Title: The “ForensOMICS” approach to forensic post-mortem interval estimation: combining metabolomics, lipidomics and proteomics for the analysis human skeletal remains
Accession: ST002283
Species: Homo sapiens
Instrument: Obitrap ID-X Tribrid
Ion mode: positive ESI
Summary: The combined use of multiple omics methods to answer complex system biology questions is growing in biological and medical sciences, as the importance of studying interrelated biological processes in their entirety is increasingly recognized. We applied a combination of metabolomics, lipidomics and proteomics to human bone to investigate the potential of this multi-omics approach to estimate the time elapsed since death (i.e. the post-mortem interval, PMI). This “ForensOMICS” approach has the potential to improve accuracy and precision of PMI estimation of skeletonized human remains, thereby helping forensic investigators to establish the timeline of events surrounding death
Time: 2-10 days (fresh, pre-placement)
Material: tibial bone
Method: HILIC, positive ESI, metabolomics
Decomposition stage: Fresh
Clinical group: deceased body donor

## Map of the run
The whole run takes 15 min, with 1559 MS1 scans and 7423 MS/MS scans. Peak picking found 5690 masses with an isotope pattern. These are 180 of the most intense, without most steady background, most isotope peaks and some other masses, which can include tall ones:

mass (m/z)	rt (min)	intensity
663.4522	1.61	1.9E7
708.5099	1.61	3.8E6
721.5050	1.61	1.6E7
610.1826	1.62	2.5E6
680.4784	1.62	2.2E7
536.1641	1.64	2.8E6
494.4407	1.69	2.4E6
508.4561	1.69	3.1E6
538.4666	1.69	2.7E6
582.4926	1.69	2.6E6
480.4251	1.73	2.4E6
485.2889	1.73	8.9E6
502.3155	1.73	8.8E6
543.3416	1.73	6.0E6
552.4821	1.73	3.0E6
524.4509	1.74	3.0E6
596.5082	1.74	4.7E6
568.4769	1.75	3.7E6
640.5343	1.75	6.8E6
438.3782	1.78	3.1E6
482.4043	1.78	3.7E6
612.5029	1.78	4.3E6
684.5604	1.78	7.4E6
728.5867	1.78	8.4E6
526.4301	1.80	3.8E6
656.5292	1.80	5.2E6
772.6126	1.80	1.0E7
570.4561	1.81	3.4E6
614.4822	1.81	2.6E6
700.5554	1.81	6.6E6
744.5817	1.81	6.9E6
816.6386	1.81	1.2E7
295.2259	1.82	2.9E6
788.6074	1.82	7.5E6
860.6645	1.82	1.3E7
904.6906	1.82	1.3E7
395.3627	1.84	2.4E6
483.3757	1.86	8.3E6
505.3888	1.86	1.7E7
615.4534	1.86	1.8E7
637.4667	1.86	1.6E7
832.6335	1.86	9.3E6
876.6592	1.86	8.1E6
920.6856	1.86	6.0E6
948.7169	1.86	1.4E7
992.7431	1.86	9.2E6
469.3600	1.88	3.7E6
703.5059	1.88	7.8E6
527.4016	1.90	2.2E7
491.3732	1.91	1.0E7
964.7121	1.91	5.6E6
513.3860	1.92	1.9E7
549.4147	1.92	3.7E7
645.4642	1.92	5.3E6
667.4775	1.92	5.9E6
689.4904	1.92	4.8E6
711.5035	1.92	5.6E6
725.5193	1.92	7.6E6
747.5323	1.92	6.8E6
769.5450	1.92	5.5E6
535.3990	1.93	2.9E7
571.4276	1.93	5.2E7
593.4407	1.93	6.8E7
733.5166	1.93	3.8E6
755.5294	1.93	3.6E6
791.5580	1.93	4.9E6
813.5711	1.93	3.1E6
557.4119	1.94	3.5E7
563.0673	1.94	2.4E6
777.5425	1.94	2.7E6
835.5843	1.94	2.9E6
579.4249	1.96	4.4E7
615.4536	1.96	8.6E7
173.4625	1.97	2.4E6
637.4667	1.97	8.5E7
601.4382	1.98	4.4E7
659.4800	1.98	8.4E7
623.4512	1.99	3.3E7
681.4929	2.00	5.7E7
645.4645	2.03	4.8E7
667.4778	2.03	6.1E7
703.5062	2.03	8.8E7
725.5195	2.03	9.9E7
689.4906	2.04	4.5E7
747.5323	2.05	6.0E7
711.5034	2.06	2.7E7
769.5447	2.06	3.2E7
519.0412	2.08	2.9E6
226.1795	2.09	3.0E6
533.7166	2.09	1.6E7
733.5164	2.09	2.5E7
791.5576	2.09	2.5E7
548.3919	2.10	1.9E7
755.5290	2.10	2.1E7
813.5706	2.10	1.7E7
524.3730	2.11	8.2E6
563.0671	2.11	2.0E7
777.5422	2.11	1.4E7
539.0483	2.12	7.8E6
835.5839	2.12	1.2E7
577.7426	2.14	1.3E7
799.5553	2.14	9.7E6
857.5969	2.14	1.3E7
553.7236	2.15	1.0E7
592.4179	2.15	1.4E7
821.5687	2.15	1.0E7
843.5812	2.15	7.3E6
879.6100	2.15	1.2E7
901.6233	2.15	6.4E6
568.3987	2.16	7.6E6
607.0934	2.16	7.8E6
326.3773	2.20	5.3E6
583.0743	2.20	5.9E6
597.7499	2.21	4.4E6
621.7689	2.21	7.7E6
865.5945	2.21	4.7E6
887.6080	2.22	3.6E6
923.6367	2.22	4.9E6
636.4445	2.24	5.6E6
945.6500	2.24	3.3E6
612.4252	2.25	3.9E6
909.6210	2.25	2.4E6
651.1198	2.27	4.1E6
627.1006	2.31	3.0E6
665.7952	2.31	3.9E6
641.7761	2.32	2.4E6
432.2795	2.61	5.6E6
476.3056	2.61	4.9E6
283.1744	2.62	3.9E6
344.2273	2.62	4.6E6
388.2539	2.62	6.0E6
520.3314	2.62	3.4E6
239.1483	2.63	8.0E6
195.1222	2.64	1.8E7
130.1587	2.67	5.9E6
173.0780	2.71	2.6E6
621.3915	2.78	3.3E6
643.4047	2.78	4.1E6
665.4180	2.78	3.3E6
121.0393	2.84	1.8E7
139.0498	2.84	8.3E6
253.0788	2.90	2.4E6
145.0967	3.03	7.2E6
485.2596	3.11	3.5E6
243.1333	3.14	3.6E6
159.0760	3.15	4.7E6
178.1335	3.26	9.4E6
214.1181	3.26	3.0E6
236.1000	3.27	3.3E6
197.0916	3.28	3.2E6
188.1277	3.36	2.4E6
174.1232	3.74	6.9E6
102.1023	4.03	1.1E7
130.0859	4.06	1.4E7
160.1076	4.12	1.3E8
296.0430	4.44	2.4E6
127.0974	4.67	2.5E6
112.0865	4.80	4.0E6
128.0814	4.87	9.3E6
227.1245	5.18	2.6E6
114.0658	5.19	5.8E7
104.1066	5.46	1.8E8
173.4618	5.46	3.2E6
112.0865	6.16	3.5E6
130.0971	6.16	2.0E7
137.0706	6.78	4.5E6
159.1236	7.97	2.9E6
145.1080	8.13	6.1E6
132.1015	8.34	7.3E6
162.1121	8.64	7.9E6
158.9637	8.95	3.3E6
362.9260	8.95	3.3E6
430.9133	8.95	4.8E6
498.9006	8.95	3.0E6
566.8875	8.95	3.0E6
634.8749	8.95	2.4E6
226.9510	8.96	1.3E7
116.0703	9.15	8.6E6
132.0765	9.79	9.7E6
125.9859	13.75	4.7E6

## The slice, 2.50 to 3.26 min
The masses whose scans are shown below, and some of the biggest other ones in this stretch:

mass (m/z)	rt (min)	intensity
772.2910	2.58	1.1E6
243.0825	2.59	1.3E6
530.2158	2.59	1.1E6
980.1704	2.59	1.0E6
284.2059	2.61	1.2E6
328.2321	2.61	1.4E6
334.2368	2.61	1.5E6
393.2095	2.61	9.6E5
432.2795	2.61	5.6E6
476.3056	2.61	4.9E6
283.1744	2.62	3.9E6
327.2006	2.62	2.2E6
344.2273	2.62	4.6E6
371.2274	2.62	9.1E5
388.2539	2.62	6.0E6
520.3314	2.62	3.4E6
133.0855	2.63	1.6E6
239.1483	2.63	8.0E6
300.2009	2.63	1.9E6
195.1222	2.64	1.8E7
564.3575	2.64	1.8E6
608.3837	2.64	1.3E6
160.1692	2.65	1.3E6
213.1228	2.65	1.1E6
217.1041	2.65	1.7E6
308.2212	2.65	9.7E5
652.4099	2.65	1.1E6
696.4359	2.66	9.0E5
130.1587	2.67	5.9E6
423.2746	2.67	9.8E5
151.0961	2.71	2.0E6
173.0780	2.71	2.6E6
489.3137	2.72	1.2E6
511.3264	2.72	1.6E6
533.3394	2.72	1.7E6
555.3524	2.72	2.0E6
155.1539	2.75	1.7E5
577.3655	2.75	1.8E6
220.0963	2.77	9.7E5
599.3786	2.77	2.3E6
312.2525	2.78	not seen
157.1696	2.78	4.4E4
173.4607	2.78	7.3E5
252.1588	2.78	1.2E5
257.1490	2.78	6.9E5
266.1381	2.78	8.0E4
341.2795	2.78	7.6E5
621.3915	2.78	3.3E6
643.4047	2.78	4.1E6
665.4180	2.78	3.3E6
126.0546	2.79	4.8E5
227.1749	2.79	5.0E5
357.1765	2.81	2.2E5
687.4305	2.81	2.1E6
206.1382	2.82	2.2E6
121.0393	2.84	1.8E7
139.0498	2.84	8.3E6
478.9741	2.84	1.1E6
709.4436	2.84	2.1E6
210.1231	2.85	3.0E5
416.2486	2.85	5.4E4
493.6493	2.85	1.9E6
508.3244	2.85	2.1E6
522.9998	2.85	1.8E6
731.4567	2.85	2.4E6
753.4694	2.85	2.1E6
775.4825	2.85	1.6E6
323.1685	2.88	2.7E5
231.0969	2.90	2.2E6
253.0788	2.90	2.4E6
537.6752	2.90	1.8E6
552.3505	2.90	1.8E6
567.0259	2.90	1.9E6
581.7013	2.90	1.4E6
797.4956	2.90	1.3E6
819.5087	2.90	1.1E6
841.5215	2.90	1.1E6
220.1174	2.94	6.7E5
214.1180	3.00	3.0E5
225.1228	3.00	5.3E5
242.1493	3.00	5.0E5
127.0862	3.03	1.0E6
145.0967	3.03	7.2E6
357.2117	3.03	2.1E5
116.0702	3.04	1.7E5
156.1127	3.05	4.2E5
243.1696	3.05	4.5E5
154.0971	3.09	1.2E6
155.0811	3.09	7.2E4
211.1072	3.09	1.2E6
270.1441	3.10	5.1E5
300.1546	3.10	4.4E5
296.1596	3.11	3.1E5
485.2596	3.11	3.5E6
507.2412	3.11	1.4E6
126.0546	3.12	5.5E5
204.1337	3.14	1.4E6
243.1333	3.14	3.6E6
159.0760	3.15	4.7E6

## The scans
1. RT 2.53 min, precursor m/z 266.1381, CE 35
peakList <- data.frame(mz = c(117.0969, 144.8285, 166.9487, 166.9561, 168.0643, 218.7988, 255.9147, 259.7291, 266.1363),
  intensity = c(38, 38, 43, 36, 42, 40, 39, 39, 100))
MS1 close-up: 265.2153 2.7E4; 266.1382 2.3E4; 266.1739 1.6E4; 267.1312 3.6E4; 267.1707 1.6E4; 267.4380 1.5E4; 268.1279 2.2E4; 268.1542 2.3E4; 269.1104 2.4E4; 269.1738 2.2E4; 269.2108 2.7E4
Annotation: Best ion formula, uncertain: C14H20NO4+. Much of the strong signal is not assigned to this ion.

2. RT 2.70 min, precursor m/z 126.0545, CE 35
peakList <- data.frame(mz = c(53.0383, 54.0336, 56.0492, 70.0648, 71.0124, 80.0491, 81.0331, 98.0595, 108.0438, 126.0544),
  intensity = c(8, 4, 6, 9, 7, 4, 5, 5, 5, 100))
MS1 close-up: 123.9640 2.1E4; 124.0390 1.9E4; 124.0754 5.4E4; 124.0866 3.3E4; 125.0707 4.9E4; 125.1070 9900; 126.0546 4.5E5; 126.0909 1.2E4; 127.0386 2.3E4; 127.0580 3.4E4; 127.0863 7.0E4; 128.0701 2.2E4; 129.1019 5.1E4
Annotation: Composition C6H8NO2+; not identified further.
Fragment ions: m/z 126.0544 C6H8NO2+ precursor | m/z 108.0438 C6H6NO+ (loss of H2O) | m/z 98.0595 C5H8NO+ (loss of CO) | m/z 81.0331 C5H5O+ (loss of CH3NO) | m/z 80.0491 C5H6N+ (loss of CH2O2) | m/z 71.0124 C3H3O2+ (loss of C3H5N) | m/z 70.0648 C4H8N+ (loss of C2O2) | m/z 56.0492 C3H6N+ (loss of C3H2O2) | m/z 54.0336 C3H4N+ (loss of C3H4O2) | m/z 53.0383 C4H5+ (loss of C2H3NO2)

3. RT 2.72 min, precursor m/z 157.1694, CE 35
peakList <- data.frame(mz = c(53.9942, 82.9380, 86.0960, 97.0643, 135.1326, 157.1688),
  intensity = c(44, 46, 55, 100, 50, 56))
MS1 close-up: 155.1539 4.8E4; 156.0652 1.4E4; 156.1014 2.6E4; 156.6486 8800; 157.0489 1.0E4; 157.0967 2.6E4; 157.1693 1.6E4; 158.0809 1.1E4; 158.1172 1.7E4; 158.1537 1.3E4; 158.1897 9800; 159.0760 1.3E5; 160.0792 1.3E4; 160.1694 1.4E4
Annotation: Best ion formula, uncertain: C9H21N2+. A better scan would help confirm this. Much of the strong signal is not assigned to this ion. The spectrum may be mixed.

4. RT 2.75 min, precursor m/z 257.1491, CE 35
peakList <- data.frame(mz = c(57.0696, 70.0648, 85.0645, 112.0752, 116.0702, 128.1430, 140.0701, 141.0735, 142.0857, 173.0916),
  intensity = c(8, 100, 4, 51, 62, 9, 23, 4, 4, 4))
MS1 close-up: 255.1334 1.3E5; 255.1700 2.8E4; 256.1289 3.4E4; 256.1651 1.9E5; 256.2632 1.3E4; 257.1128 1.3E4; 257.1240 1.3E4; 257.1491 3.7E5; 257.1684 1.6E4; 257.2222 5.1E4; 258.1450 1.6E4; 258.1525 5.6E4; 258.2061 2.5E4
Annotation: Ion C12H21N2O4+, likely [M+H]+ of C12H20N2O4; structure open. Likely class: Carboxylic acids and derivatives.
Chance of each structure for C12H20N2O4 [M+H]+: CC(C)CC(=O)NCC(=O)N1CCCC1C(=O)O (in silico) 0.07 | CCCCC(=O)NCC(=O)N1CCCC1C(=O)O (in silico) 0.03 | something else 0.90
Fragment ions: m/z 173.0916 C7H13N2O3+ (loss of C5H8O) | m/z 142.0857 C7H12NO2+ | m/z 140.0701 C7H10NO2+ | m/z 128.1430 C8H18N+ | m/z 116.0702 C5H10NO2+ | m/z 112.0752 C6H10NO+ | m/z 85.0645 C5H9O+ | m/z 70.0648 C4H8N+ | m/z 57.0696 C4H9+

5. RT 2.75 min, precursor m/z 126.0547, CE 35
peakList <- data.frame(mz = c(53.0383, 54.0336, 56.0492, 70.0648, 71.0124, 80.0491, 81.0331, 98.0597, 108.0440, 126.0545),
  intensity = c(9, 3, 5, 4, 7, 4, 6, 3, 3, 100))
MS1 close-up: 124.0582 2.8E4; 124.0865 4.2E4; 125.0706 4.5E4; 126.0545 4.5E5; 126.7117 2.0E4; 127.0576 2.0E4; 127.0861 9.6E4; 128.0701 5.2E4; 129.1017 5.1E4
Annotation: Composition C6H8NO2+; not identified further.
Fragment ions: m/z 126.0545 C6H8NO2+ precursor | m/z 108.0440 C6H6NO+ (loss of H2O) | m/z 98.0597 C5H8NO+ (loss of CO) | m/z 81.0331 C5H5O+ (loss of CH3NO) | m/z 80.0491 C5H6N+ (loss of CH2O2) | m/z 71.0124 C3H3O2+ (loss of C3H5N) | m/z 70.0648 C4H8N+ (loss of C2O2) | m/z 56.0492 C3H6N+ (loss of C3H2O2) | m/z 54.0336 C3H4N+ (loss of C3H4O2) | m/z 53.0383 C4H5+ (loss of C2H3NO2)

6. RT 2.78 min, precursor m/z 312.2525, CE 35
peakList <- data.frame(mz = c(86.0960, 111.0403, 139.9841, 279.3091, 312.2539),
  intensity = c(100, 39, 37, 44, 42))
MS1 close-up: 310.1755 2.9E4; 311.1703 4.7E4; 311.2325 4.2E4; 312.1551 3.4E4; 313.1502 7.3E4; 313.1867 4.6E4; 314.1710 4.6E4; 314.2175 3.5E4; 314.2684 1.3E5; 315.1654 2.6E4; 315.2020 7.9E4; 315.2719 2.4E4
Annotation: Best ion formula, uncertain: C18H34NO3+.

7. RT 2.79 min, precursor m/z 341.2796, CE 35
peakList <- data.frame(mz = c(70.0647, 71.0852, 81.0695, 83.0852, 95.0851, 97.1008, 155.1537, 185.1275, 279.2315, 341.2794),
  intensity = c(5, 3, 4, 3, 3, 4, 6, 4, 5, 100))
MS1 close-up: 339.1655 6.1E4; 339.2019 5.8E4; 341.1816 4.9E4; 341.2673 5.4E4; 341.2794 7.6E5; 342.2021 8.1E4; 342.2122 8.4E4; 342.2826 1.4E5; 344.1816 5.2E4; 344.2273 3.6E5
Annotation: Composition C19H37N2O3+; not identified further. A better scan would help confirm this.
Fragment ions: m/z 341.2794 C19H37N2O3+ precursor | m/z 279.2315 C18H31O2+ (loss of CH6N2O) | m/z 185.1275 C9H17N2O2+ | m/z 155.1537 C9H19N2+ | m/z 97.1008 C7H13+ | m/z 95.0851 C7H11+ | m/z 83.0852 C6H11+ | m/z 81.0695 C6H9+ | m/z 71.0852 C5H11+ | m/z 70.0647 C4H8N+

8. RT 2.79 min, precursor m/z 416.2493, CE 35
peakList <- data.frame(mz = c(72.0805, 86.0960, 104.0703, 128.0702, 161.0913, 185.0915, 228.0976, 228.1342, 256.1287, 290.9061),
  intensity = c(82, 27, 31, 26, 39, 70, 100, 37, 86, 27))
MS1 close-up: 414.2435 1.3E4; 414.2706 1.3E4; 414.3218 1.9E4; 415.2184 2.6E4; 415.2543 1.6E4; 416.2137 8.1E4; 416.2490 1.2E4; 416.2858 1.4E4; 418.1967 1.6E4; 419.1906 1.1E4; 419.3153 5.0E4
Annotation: Best ion formula, uncertain: C18H34N5O6+. The call may need more than this one scan. The spectrum may be mixed.
Fragment ions: m/z 256.1287 C11H18N3O4+ | m/z 228.1342 C10H18N3O3+ | m/z 228.0976 C9H14N3O4+ | m/z 185.0915 C8H13N2O3+ | m/z 161.0913 C6H13N2O3+ | m/z 128.0702 C6H10NO2+ | m/z 104.0703 C4H10NO2+ | m/z 86.0960 C5H12N+ | m/z 72.0805 C4H10N+

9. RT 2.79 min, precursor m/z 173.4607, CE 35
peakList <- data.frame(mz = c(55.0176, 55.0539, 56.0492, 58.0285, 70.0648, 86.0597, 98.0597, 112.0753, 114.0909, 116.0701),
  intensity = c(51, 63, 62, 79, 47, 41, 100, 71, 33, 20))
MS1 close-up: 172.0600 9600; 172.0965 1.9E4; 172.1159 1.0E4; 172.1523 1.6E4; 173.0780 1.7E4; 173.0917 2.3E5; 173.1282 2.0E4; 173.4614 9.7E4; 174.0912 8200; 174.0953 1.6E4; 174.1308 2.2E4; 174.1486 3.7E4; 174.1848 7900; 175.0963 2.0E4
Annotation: No confident match or formula. The spectrum may be mixed.

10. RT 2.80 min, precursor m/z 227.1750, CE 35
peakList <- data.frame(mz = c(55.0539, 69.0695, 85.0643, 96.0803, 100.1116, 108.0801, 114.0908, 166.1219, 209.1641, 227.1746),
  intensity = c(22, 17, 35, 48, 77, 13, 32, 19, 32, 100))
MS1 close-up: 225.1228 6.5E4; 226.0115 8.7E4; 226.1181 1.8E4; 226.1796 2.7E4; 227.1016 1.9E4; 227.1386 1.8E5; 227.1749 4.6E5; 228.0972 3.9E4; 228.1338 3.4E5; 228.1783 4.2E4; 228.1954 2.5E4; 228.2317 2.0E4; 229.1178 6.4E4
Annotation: Composition C12H23N2O2+; not identified further. A better scan would help confirm this.
Fragment ions: m/z 227.1746 C12H23N2O2+ precursor | m/z 209.1641 C12H21N2O+ (loss of H2O) | m/z 166.1219 C10H16NO+ (loss of C2H7NO) | m/z 114.0908 C6H12NO+ | m/z 108.0801 C7H10N+ | m/z 100.1116 C6H14N+ | m/z 96.0803 C6H10N+ | m/z 85.0643 C5H9O+ | m/z 69.0695 C5H9+ | m/z 55.0539 C4H7+

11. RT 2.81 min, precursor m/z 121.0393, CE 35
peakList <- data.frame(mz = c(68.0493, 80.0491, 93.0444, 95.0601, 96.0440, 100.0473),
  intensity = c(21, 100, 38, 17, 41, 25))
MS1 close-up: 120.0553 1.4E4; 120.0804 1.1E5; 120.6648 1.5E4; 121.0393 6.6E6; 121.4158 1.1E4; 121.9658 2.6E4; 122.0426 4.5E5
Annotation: Composition C6H5N2O+; not identified further. A better scan would help confirm this. Much of the strong signal is not assigned to this ion.

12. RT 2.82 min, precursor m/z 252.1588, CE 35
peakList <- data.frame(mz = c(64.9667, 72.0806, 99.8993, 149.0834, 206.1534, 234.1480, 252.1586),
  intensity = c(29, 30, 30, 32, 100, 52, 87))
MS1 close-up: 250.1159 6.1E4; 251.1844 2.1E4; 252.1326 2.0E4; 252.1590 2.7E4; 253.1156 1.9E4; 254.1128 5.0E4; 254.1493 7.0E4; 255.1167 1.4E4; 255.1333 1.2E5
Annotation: Ion C14H22NO3+, likely [M+H]+ of C14H21NO3; structure open.
Chance of each structure for C14H21NO3 [M+H]+: CC(C)CC(NCCc1ccc(O)cc1)C(=O)O 0.10 | 8-(5-hydroxy-6-methyl-2-pyridinyl)octanoic acid, Cc1nc(CCCCCCCC(=O)O)ccc1O 0.06 | 2-[(2-hydroxy-2-phenylethyl)amino]-4-methylpentanoic acid, CC(C)CC(NCC(O)c1ccccc1)C(=O)O 0.05 | something else 0.79
Fragment ions: m/z 252.1586 C14H22NO3+ precursor | m/z 234.1480 C14H20NO2+ (loss of H2O) | m/z 206.1534 C13H20NO+ (loss of CH2O2) | m/z 149.0834 C9H11NO+• | m/z 72.0806 C4H10N+

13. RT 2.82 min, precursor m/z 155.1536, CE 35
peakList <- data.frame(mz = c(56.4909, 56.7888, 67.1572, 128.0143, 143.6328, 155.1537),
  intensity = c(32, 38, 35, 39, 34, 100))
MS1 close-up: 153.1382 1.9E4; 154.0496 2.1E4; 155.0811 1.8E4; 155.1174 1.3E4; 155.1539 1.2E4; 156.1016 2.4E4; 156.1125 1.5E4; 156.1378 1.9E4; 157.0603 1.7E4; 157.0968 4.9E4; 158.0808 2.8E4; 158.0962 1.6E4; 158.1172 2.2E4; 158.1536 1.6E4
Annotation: Composition C9H19N2+; not identified further. A better scan would help confirm this. Much of the strong signal is not assigned to this ion. The spectrum may be mixed.

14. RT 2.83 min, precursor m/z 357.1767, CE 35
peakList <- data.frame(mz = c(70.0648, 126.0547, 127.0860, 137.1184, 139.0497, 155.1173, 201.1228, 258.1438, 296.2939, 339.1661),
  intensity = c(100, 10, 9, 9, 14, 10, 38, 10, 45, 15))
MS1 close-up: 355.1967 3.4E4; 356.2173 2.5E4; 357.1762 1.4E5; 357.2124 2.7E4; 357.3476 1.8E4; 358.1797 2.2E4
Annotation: Best ion formula, uncertain: C15H25N4O6+.
Fragment ions: m/z 258.1438 C11H20N3O4+ (loss of C4H5NO2) | m/z 201.1228 C9H17N2O3+ | m/z 155.1173 C8H15N2O+ | m/z 139.0497 C6H7N2O2+ | m/z 127.0860 C6H11N2O+ | m/z 126.0547 C6H8NO2+ | m/z 70.0648 C4H8N+

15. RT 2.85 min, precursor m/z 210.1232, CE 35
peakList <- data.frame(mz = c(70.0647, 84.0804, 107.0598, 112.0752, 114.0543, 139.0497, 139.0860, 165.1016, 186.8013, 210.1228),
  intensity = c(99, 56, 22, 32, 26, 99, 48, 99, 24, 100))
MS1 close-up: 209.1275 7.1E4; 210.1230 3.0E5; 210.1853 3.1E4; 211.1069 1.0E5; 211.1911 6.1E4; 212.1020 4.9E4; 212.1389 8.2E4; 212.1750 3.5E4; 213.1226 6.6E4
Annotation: Ion C10H16N3O2+, likely [M+H]+ of C10H15N3O2; structure open.
Fragment ions: m/z 210.1228 C10H16N3O2+ precursor | m/z 165.1016 C9H13N2O+ (loss of CH3NO) | m/z 139.0860 C7H11N2O+ (loss of C3H5NO) | m/z 139.0497 C6H7N2O2+ (loss of C4H9N) | m/z 114.0543 C5H8NO2+ (loss of C5H8N2) | m/z 112.0752 C6H10NO+ (loss of C4H6N2O) | m/z 107.0598 C6H7N2+ | m/z 84.0804 C5H10N+ | m/z 70.0647 C4H8N+

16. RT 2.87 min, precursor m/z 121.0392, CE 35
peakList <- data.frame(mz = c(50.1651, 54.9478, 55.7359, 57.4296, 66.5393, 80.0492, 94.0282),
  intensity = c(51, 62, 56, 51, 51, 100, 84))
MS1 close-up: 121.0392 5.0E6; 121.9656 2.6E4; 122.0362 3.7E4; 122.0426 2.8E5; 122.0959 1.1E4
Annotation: Best ion formula, uncertain: C6H5N2O+. A better scan would help confirm this. Much of the strong signal is not assigned to this ion.

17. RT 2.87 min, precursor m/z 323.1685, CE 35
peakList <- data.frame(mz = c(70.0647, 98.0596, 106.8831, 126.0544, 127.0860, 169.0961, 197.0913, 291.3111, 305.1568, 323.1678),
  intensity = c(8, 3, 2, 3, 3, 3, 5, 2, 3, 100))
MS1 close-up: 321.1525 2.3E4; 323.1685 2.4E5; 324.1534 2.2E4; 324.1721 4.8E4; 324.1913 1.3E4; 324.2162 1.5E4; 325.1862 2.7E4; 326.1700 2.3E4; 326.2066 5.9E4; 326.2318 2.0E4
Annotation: Precursor loses H2O to 305.1568. Candidate ion formulas, none certain: C13H24N4NaO4+ 0.31.

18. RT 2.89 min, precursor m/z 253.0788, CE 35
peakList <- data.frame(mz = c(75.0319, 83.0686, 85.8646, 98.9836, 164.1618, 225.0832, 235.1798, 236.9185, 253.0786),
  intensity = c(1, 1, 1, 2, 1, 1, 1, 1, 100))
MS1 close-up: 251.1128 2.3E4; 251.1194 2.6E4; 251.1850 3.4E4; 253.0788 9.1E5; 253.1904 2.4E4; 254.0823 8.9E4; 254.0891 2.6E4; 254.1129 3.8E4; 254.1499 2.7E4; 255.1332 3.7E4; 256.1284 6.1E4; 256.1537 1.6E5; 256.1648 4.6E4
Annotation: Composition C9H14N2NaO5+; not identified further. Another ion of the same compound would help confirm this.

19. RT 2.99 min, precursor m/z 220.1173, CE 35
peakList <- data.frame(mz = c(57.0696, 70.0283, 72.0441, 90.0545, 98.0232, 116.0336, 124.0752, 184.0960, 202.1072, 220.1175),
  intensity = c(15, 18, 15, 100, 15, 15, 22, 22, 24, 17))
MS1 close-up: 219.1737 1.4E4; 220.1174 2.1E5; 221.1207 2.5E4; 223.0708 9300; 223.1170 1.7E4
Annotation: C9H17NO5, seen as [M+H]+. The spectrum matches pantothenic acid, CC(C)(CO)C(O)C(=O)NCCC(=O)O (MSI level 2).
Fragment ions: m/z 220.1175 C9H18NO5+ precursor | m/z 202.1072 C9H16NO4+ (loss of H2O) | m/z 184.0960 C9H14NO3+ (loss of 2 H2O) | m/z 124.0752 C7H10NO+ | m/z 116.0336 C4H6NO3+ from *C(=O)NCCC(=O)O | m/z 98.0232 C4H4NO2+ | m/z 90.0545 C3H8NO2+ | m/z 72.0441 C3H6NO+ | m/z 70.0283 C3H4NO+ | m/z 57.0696 C4H9+

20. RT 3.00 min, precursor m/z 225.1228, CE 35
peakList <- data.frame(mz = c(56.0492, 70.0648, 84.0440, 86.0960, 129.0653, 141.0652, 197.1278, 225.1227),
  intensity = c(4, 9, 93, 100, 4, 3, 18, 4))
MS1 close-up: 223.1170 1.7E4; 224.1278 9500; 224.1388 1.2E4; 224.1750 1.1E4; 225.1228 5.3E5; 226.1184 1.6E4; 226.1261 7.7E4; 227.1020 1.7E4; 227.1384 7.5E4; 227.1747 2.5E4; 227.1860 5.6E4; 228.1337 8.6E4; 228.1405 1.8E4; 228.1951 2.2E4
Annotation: Composition C11H17N2O3+; not identified further.
Fragment ions: m/z 225.1227 C11H17N2O3+ precursor | m/z 197.1278 C10H17N2O2+ (loss of CO) | m/z 129.0653 C5H9N2O2+ (loss of C6H8O) | m/z 86.0960 C5H12N+ | m/z 84.0440 C4H6NO+ | m/z 70.0648 C4H8N+ | m/z 56.0492 C3H6N+

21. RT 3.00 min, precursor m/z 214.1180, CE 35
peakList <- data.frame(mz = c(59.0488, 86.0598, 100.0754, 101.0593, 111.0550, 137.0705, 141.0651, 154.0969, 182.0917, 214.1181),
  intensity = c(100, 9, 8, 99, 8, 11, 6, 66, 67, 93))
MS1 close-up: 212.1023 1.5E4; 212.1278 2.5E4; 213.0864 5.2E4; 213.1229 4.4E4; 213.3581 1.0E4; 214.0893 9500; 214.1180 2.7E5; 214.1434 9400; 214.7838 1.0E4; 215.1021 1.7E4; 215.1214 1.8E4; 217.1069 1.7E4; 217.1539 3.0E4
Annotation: Ion C9H16N3O3+, likely [M+H]+ of C9H15N3O3; structure open.
Fragment ions: m/z 214.1181 C9H16N3O3+ precursor | m/z 182.0917 C8H12N3O2+ (loss of CH4O) | m/z 154.0969 C7H12N3O+ (loss of C2H4O2) | m/z 141.0651 C6H9N2O2+ (loss of C3H7NO) | m/z 137.0705 C7H9N2O+ (loss of C2H7NO2) | m/z 111.0550 C5H7N2O+ | m/z 101.0593 C5H9O2+ | m/z 100.0754 C5H10NO+ | m/z 86.0598 C4H8NO+ | m/z 59.0488 C3H7O+

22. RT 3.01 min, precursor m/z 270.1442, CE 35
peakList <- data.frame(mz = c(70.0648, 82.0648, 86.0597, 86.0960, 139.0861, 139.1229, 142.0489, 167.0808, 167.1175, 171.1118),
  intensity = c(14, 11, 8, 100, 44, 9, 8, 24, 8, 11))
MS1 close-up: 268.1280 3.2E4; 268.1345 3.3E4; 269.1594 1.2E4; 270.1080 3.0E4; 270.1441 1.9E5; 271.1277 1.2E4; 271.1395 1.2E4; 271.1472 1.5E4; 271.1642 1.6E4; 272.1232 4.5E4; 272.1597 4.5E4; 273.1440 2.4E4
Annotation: Best ion formula, uncertain: C12H20N3O4+.
Fragment ions: m/z 171.1118 C8H15N2O2+ (loss of C4H5NO2) | m/z 167.1175 C9H15N2O+ | m/z 167.0808 C8H11N2O2+ | m/z 142.0489 C6H8NO3+ | m/z 139.1229 C8H15N2+ | m/z 139.0861 C7H11N2O+ | m/z 86.0960 C5H12N+ | m/z 86.0597 C4H8NO+ | m/z 82.0648 C5H8N+ | m/z 70.0648 C4H8N+

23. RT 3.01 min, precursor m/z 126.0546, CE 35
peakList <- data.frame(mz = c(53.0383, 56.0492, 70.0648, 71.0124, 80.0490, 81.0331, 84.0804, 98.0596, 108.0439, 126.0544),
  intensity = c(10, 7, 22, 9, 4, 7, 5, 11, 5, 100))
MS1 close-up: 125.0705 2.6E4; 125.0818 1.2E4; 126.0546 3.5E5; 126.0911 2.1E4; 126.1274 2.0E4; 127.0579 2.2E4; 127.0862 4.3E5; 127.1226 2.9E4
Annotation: Composition C6H8NO2+; not identified further.
Fragment ions: m/z 126.0544 C6H8NO2+ precursor | m/z 108.0439 C6H6NO+ (loss of H2O) | m/z 98.0596 C5H8NO+ (loss of CO) | m/z 81.0331 C5H5O+ (loss of CH3NO) | m/z 80.0490 C5H6N+ (loss of CH2O2) | m/z 71.0124 C3H3O2+ (loss of C3H5N) | m/z 70.0648 C4H8N+ (loss of C2O2) | m/z 56.0492 C3H6N+ (loss of C3H2O2) | m/z 53.0383 C4H5+ (loss of C2H3NO2)

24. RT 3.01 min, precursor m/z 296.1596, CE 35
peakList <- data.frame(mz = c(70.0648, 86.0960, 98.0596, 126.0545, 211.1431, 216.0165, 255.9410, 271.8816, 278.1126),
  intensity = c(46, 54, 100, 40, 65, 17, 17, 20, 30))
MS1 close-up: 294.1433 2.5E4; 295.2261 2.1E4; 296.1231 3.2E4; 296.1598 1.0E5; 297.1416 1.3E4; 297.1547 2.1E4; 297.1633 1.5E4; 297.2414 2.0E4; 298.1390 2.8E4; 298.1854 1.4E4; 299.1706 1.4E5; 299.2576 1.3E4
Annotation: Composition C14H22N3O4+; not identified further.
Fragment ions: m/z 211.1431 C11H19N2O2+ (loss of C3H3NO2) | m/z 126.0545 C6H8NO2+ | m/z 98.0596 C5H8NO+ | m/z 86.0960 C5H12N+ | m/z 70.0648 C4H8N+

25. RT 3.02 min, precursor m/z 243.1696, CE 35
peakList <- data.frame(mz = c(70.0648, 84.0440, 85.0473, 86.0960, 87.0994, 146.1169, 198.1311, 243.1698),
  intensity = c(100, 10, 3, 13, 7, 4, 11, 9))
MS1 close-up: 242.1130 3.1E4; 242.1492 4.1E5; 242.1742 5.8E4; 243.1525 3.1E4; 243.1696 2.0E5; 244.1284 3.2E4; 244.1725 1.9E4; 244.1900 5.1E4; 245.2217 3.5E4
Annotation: Ion C12H23N2O3+, likely [M+H]+ of C12H22N2O3; structure open. Likely class: Carboxylic acids and derivatives.
Fragment ions: m/z 243.1698 C12H23N2O3+ precursor | m/z 86.0960 C5H12N+ | m/z 84.0440 C4H6NO+ | m/z 70.0648 C4H8N+

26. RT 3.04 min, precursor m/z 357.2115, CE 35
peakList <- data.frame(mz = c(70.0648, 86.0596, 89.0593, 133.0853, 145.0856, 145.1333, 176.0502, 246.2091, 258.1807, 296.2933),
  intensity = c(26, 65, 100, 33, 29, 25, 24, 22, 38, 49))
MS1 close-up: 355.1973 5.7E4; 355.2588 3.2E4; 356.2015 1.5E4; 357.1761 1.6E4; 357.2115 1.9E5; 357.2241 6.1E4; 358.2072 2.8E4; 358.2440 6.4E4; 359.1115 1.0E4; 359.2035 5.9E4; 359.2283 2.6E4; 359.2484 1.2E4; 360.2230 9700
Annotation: Not annotated.

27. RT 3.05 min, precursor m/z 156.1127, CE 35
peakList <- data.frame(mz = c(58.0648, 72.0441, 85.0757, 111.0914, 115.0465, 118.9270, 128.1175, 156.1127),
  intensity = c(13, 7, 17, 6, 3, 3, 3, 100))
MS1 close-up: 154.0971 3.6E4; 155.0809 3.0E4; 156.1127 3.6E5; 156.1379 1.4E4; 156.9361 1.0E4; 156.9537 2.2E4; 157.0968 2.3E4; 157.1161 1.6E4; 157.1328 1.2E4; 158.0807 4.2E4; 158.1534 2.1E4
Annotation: Composition C7H14N3O+; not identified further.
Fragment ions: m/z 156.1127 C7H14N3O+ precursor | m/z 128.1175 C6H14N3+ (loss of CO) | m/z 111.0914 C6H11N2+ (loss of CH3NO) | m/z 85.0757 C4H9N2+ (loss of C3H5NO) | m/z 72.0441 C3H6NO+ (loss of C4H8N2) | m/z 58.0648 C3H8N+ (loss of C4H6N2O)

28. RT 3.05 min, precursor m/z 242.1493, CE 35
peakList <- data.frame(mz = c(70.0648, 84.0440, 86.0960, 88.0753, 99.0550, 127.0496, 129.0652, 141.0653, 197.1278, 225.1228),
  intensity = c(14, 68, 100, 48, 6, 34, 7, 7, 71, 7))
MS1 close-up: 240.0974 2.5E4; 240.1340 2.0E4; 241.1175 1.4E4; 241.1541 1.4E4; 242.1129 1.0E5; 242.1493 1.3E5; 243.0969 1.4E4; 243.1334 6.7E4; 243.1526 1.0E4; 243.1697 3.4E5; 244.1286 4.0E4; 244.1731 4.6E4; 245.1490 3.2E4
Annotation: Best ion formula, uncertain: C11H20N3O3+.
Fragment ions: m/z 225.1228 C11H17N2O3+ (loss of NH3) | m/z 197.1278 C10H17N2O2+ (loss of CH3NO) | m/z 141.0653 C6H9N2O2+ | m/z 129.0652 C5H9N2O2+ | m/z 127.0496 C5H7N2O2+ | m/z 99.0550 C4H7N2O+ | m/z 88.0753 C4H10NO+ | m/z 86.0960 C5H12N+ | m/z 84.0440 C4H6NO+ | m/z 70.0648 C4H8N+

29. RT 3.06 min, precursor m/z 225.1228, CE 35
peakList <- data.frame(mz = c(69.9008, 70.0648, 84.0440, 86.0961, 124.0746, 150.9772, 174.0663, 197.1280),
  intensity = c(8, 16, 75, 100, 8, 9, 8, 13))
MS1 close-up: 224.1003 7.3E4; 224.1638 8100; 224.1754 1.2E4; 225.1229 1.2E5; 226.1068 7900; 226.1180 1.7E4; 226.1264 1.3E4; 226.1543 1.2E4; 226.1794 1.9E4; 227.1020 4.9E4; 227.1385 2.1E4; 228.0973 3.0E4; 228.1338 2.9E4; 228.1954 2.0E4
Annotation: Composition C11H17N2O3+; not identified further.
Fragment ions: m/z 197.1280 C10H17N2O2+ (loss of CO) | m/z 124.0746 C7H10NO+ | m/z 86.0961 C5H12N+ | m/z 84.0440 C4H6NO+ | m/z 70.0648 C4H8N+

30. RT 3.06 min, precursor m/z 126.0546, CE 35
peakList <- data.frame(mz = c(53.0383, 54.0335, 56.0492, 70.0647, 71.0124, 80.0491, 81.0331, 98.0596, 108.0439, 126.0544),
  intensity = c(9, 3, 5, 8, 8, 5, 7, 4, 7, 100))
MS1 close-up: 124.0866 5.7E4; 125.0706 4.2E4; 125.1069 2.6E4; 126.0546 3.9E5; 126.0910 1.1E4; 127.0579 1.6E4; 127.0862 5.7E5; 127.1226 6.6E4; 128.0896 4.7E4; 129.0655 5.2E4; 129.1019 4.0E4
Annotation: Composition C6H8NO2+; not identified further. May be an in-source fragment.
Fragment ions: m/z 126.0544 C6H8NO2+ precursor | m/z 108.0439 C6H6NO+ (loss of H2O) | m/z 98.0596 C5H8NO+ (loss of CO) | m/z 81.0331 C5H5O+ (loss of CH3NO) | m/z 80.0491 C5H6N+ (loss of CH2O2) | m/z 71.0124 C3H3O2+ (loss of C3H5N) | m/z 70.0647 C4H8N+ (loss of C2O2) | m/z 56.0492 C3H6N+ (loss of C3H2O2) | m/z 54.0335 C3H4N+ (loss of C3H4O2) | m/z 53.0383 C4H5+ (loss of C2H3NO2)

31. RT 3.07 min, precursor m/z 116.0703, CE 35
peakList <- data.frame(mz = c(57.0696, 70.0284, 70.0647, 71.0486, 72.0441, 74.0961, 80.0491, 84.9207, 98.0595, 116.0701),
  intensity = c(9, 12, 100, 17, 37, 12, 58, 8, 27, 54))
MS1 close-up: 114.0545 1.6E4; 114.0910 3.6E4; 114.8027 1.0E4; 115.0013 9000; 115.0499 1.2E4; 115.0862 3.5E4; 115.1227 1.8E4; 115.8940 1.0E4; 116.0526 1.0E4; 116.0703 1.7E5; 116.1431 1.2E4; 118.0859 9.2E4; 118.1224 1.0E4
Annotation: Composition C5H10NO2+; not identified further.
Fragment ions: m/z 116.0701 C5H10NO2+ precursor | m/z 98.0595 C5H8NO+ (loss of H2O) | m/z 80.0491 C5H6N+ (loss of 2 H2O) | m/z 72.0441 C3H6NO+ (loss of C2H4O) | m/z 71.0486 C4H7O+ (loss of CH3NO) | m/z 70.0647 C4H8N+ (loss of CH2O2) | m/z 70.0284 C3H4NO+ (loss of C2H6O) | m/z 57.0696 C4H9+ (loss of CHNO2)

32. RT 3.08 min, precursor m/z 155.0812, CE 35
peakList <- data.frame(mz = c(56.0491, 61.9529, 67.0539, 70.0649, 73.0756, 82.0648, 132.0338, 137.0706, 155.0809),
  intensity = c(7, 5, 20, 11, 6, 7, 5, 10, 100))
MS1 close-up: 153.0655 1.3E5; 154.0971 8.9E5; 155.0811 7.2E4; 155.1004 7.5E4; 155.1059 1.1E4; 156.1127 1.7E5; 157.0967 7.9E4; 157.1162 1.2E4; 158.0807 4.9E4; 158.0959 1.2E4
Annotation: Composition C7H11N2O2+; not identified further. May be an in-source fragment.
Fragment ions: m/z 155.0809 C7H11N2O2+ precursor | m/z 137.0706 C7H9N2O+ (loss of H2O) | m/z 82.0648 C5H8N+ (loss of C2H3NO2) | m/z 73.0756 C3H9N2+ (loss of C4H2O2) | m/z 70.0649 C4H8N+ (loss of C3H3NO2) | m/z 67.0539 C5H7+ (loss of C2H4N2O2) | m/z 56.0491 C3H6N+ (loss of C4H5NO2)

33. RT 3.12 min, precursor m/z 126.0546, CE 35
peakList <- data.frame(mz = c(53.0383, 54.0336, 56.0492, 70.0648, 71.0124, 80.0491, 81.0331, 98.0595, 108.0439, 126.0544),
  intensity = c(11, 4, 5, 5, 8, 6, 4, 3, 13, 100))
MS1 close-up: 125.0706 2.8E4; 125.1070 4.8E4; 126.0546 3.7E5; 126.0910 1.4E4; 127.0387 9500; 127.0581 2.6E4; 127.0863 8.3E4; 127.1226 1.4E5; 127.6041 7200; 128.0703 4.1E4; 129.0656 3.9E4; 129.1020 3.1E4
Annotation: Composition C6H8NO2+; not identified further. May be an in-source fragment.
Fragment ions: m/z 126.0544 C6H8NO2+ precursor | m/z 108.0439 C6H6NO+ (loss of H2O) | m/z 98.0595 C5H8NO+ (loss of CO) | m/z 81.0331 C5H5O+ (loss of CH3NO) | m/z 80.0491 C5H6N+ (loss of CH2O2) | m/z 71.0124 C3H3O2+ (loss of C3H5N) | m/z 70.0648 C4H8N+ (loss of C2O2) | m/z 56.0492 C3H6N+ (loss of C3H2O2) | m/z 54.0336 C3H4N+ (loss of C3H4O2) | m/z 53.0383 C4H5+ (loss of C2H3NO2)

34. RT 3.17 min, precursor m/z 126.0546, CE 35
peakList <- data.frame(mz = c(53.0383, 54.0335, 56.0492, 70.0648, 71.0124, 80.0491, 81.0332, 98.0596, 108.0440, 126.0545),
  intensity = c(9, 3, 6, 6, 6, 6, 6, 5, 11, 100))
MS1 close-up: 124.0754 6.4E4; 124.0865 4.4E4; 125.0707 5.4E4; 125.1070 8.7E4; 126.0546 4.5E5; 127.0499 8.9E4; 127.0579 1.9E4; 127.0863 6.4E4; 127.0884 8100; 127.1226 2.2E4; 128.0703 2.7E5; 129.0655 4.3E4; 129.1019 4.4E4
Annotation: Composition C6H8NO2+; not identified further.
Fragment ions: m/z 126.0545 C6H8NO2+ precursor | m/z 108.0440 C6H6NO+ (loss of H2O) | m/z 98.0596 C5H8NO+ (loss of CO) | m/z 81.0332 C5H5O+ (loss of CH3NO) | m/z 80.0491 C5H6N+ (loss of CH2O2) | m/z 71.0124 C3H3O2+ (loss of C3H5N) | m/z 70.0648 C4H8N+ (loss of C2O2) | m/z 56.0492 C3H6N+ (loss of C3H2O2) | m/z 54.0335 C3H4N+ (loss of C3H4O2) | m/z 53.0383 C4H5+ (loss of C2H3NO2)

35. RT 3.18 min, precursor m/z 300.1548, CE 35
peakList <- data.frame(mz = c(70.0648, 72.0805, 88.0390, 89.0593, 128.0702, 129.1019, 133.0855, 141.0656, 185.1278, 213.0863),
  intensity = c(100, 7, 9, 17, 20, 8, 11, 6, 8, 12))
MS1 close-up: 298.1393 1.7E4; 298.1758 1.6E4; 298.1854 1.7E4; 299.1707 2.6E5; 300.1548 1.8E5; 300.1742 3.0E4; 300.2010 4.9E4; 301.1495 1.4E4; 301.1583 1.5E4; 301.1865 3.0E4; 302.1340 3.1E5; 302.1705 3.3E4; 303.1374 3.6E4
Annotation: Ion C13H22N3O5+, likely [M+H]+ of C13H21N3O5; structure open.
Fragment ions: m/z 213.0863 C9H13N2O4+ (loss of C4H9NO) | m/z 185.1278 C9H17N2O2+ | m/z 141.0656 C6H9N2O2+ | m/z 133.0855 C6H13O3+ | m/z 129.1019 C6H13N2O+ | m/z 128.0702 C6H10NO2+ | m/z 89.0593 C4H9O2+ | m/z 88.0390 C3H6NO2+ | m/z 72.0805 C4H10N+ | m/z 70.0648 C4H8N+

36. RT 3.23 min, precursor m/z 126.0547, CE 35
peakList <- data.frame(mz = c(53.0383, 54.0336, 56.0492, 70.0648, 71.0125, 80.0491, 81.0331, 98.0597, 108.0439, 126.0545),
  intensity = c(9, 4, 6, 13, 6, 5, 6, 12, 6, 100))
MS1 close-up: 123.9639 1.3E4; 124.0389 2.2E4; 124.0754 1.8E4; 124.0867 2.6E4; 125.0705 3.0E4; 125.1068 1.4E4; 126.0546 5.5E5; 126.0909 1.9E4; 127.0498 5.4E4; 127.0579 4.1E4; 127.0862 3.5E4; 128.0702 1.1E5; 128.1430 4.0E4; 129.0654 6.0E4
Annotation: Composition C6H8NO2+; not identified further.
Fragment ions: m/z 126.0545 C6H8NO2+ precursor | m/z 108.0439 C6H6NO+ (loss of H2O) | m/z 98.0597 C5H8NO+ (loss of CO) | m/z 81.0331 C5H5O+ (loss of CH3NO) | m/z 80.0491 C5H6N+ (loss of CH2O2) | m/z 71.0125 C3H3O2+ (loss of C3H5N) | m/z 70.0648 C4H8N+ (loss of C2O2) | m/z 56.0492 C3H6N+ (loss of C3H2O2) | m/z 54.0336 C3H4N+ (loss of C3H4O2) | m/z 53.0383 C4H5+ (loss of C2H3NO2)

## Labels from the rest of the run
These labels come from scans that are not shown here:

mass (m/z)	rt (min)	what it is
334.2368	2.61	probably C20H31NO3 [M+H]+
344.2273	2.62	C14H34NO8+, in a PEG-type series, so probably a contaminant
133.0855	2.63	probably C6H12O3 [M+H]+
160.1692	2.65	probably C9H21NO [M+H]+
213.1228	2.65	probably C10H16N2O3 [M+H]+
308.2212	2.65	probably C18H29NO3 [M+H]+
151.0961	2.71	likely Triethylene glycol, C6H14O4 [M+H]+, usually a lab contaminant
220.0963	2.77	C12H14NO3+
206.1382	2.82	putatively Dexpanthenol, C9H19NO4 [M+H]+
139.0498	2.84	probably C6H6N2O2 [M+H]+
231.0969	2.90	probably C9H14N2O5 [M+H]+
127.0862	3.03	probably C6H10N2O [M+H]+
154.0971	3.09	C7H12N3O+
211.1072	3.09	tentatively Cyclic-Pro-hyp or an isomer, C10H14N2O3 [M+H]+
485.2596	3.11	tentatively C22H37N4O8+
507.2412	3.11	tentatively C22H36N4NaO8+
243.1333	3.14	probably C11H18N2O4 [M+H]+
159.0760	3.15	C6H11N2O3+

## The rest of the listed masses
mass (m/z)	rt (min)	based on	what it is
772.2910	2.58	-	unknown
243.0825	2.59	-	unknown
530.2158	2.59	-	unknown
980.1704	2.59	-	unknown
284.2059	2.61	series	likely a PEG-type polymer or detergent, one of a series with steps of C2H4O
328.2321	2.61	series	likely a PEG-type polymer or detergent, one of a series with steps of C2H4O
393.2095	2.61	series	likely a PEG-type polymer or detergent, one of a series with steps of C2H4O
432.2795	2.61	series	likely a PEG-type polymer or detergent, one of a series with steps of C2H4O
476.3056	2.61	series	likely a PEG-type polymer or detergent, one of a series with steps of C2H4O
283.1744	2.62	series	likely a PEG-type polymer or detergent, one of a series with steps of C2H4O
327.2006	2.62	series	likely a PEG-type polymer or detergent, one of a series with steps of C2H4O
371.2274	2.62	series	likely a PEG-type polymer or detergent, one of a series with steps of C2H4O
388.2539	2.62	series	likely a PEG-type polymer or detergent, one of a series with steps of C2H4O
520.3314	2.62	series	likely a PEG-type polymer or detergent, one of a series with steps of C2H4O
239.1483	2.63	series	likely a PEG-type polymer or detergent, one of a series with steps of C2H4O
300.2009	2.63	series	likely a PEG-type polymer or detergent, one of a series with steps of C2H4O
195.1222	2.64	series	likely a PEG-type polymer or detergent, one of a series with steps of C2H4O
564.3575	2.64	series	likely a PEG-type polymer or detergent, one of a series with steps of C2H4O
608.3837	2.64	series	likely a PEG-type polymer or detergent, one of a series with steps of C2H4O
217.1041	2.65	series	likely a PEG-type polymer or detergent, one of a series with steps of C2H4O
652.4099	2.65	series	likely a PEG-type polymer or detergent, one of a series with steps of C2H4O
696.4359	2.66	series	likely a PEG-type polymer or detergent, one of a series with steps of C2H4O
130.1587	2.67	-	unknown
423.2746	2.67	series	likely a PEG-type polymer or detergent, one of a series with steps of C2H4O
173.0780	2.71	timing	probably [M+Na]+ of the molecule that gives 151.0961 (likely Triethylene glycol), usually a lab contaminant
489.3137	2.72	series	likely a PEG-type polymer or detergent, one of a series with steps of C2H4O
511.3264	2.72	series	likely a PEG-type polymer or detergent, one of a series with steps of C2H4O
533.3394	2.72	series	likely a PEG-type polymer or detergent, one of a series with steps of C2H4O
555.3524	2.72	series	likely a PEG-type polymer or detergent, one of a series with steps of C2H4O
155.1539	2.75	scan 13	probably C9H19N2+ (the spectrum may be mixed)
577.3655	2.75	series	likely a PEG-type polymer or detergent, one of a series with steps of C2H4O
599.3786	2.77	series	likely a PEG-type polymer or detergent, one of a series with steps of C2H4O
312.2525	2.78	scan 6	tentatively C18H34NO3+ (not in the survey scan, so doubtful)
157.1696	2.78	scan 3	tentatively C9H21N2+ (the spectrum may be mixed)
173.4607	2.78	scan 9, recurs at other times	unknown (perhaps background, or a peak's tail)
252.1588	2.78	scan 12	probably C14H21NO3 [M+H]+
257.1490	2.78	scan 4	probably C12H20N2O4 [M+H]+
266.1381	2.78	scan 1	tentatively C14H20NO4+ (the spectrum may be mixed)
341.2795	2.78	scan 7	probably C19H37N2O3+
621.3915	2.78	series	likely a PEG-type polymer or detergent, one of a series with steps of C2H4O
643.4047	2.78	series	likely a PEG-type polymer or detergent, one of a series with steps of C2H4O
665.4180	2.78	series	likely a PEG-type polymer or detergent, one of a series with steps of C2H4O
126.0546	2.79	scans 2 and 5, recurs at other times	C6H8NO2+ (perhaps background, or a peak's tail)
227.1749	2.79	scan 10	probably C12H23N2O2+
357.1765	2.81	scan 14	tentatively C15H25N4O6+
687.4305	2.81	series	likely a PEG-type polymer or detergent, one of a series with steps of C2H4O
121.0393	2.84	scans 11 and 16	probably C6H5N2O+ (the spectrum may be mixed)
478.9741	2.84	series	likely a PEG-type polymer or detergent, one of a series with steps of C2H4O
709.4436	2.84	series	likely a PEG-type polymer or detergent, one of a series with steps of C2H4O
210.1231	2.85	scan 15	probably C10H15N3O2 [M+H]+
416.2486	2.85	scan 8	tentatively C18H34N5O6+ (the spectrum may be mixed)
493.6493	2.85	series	likely a PEG-type polymer or detergent, one of a series with steps of C2H4O
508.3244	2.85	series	likely a PEG-type polymer or detergent, one of a series with steps of C2H4O
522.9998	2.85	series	likely a PEG-type polymer or detergent, one of a series with steps of C2H4O
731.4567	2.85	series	likely a PEG-type polymer or detergent, one of a series with steps of C2H4O
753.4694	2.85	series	likely a PEG-type polymer or detergent, one of a series with steps of C2H4O
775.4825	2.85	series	likely a PEG-type polymer or detergent, one of a series with steps of C2H4O
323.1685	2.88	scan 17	unknown
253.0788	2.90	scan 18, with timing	probably [M+Na]+ of the molecule that gives 231.0969 (C9H14N2O5)
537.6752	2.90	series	likely a PEG-type polymer or detergent, one of a series with steps of C2H4O
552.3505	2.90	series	likely a PEG-type polymer or detergent, one of a series with steps of C2H4O
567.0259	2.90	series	likely a PEG-type polymer or detergent, one of a series with steps of C2H4O
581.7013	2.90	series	likely a PEG-type polymer or detergent, one of a series with steps of C2H4O
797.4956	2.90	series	likely a PEG-type polymer or detergent, one of a series with steps of C2H4O
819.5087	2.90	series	likely a PEG-type polymer or detergent, one of a series with steps of C2H4O
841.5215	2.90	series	likely a PEG-type polymer or detergent, one of a series with steps of C2H4O
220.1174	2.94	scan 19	putatively pantothenic acid, C9H17NO5 [M+H]+
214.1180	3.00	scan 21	probably C9H15N3O3 [M+H]+
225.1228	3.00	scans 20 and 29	C11H17N2O3+
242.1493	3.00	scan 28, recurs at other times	tentatively C11H20N3O3+ (perhaps background, or a peak's tail)
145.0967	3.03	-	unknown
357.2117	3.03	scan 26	unknown
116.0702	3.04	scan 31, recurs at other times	C5H10NO2+ (perhaps background, or a peak's tail)
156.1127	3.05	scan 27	C7H14N3O+
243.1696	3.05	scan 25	probably C12H22N2O3 [M+H]+
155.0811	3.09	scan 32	C7H11N2O2+
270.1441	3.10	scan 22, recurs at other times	tentatively C12H20N3O4+ (perhaps background, or a peak's tail)
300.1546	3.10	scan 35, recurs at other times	probably C13H21N3O5 [M+H]+ (perhaps background, or a peak's tail)
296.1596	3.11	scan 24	C14H22N3O4+
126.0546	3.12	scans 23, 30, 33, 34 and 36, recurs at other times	C6H8NO2+ (perhaps background, or a peak's tail)
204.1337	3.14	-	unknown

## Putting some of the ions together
- At 2.71 min, 2 masses probably come from one molecule, likely Triethylene glycol (C6H14O4), usually a lab contaminant: 151.0961 [M+H]+ and 173.0780 [M+Na]+.
- At 2.90 min, 2 masses probably come from one molecule, C9H14N2O5: 231.0969 [M+H]+ and 253.0788 [M+Na]+.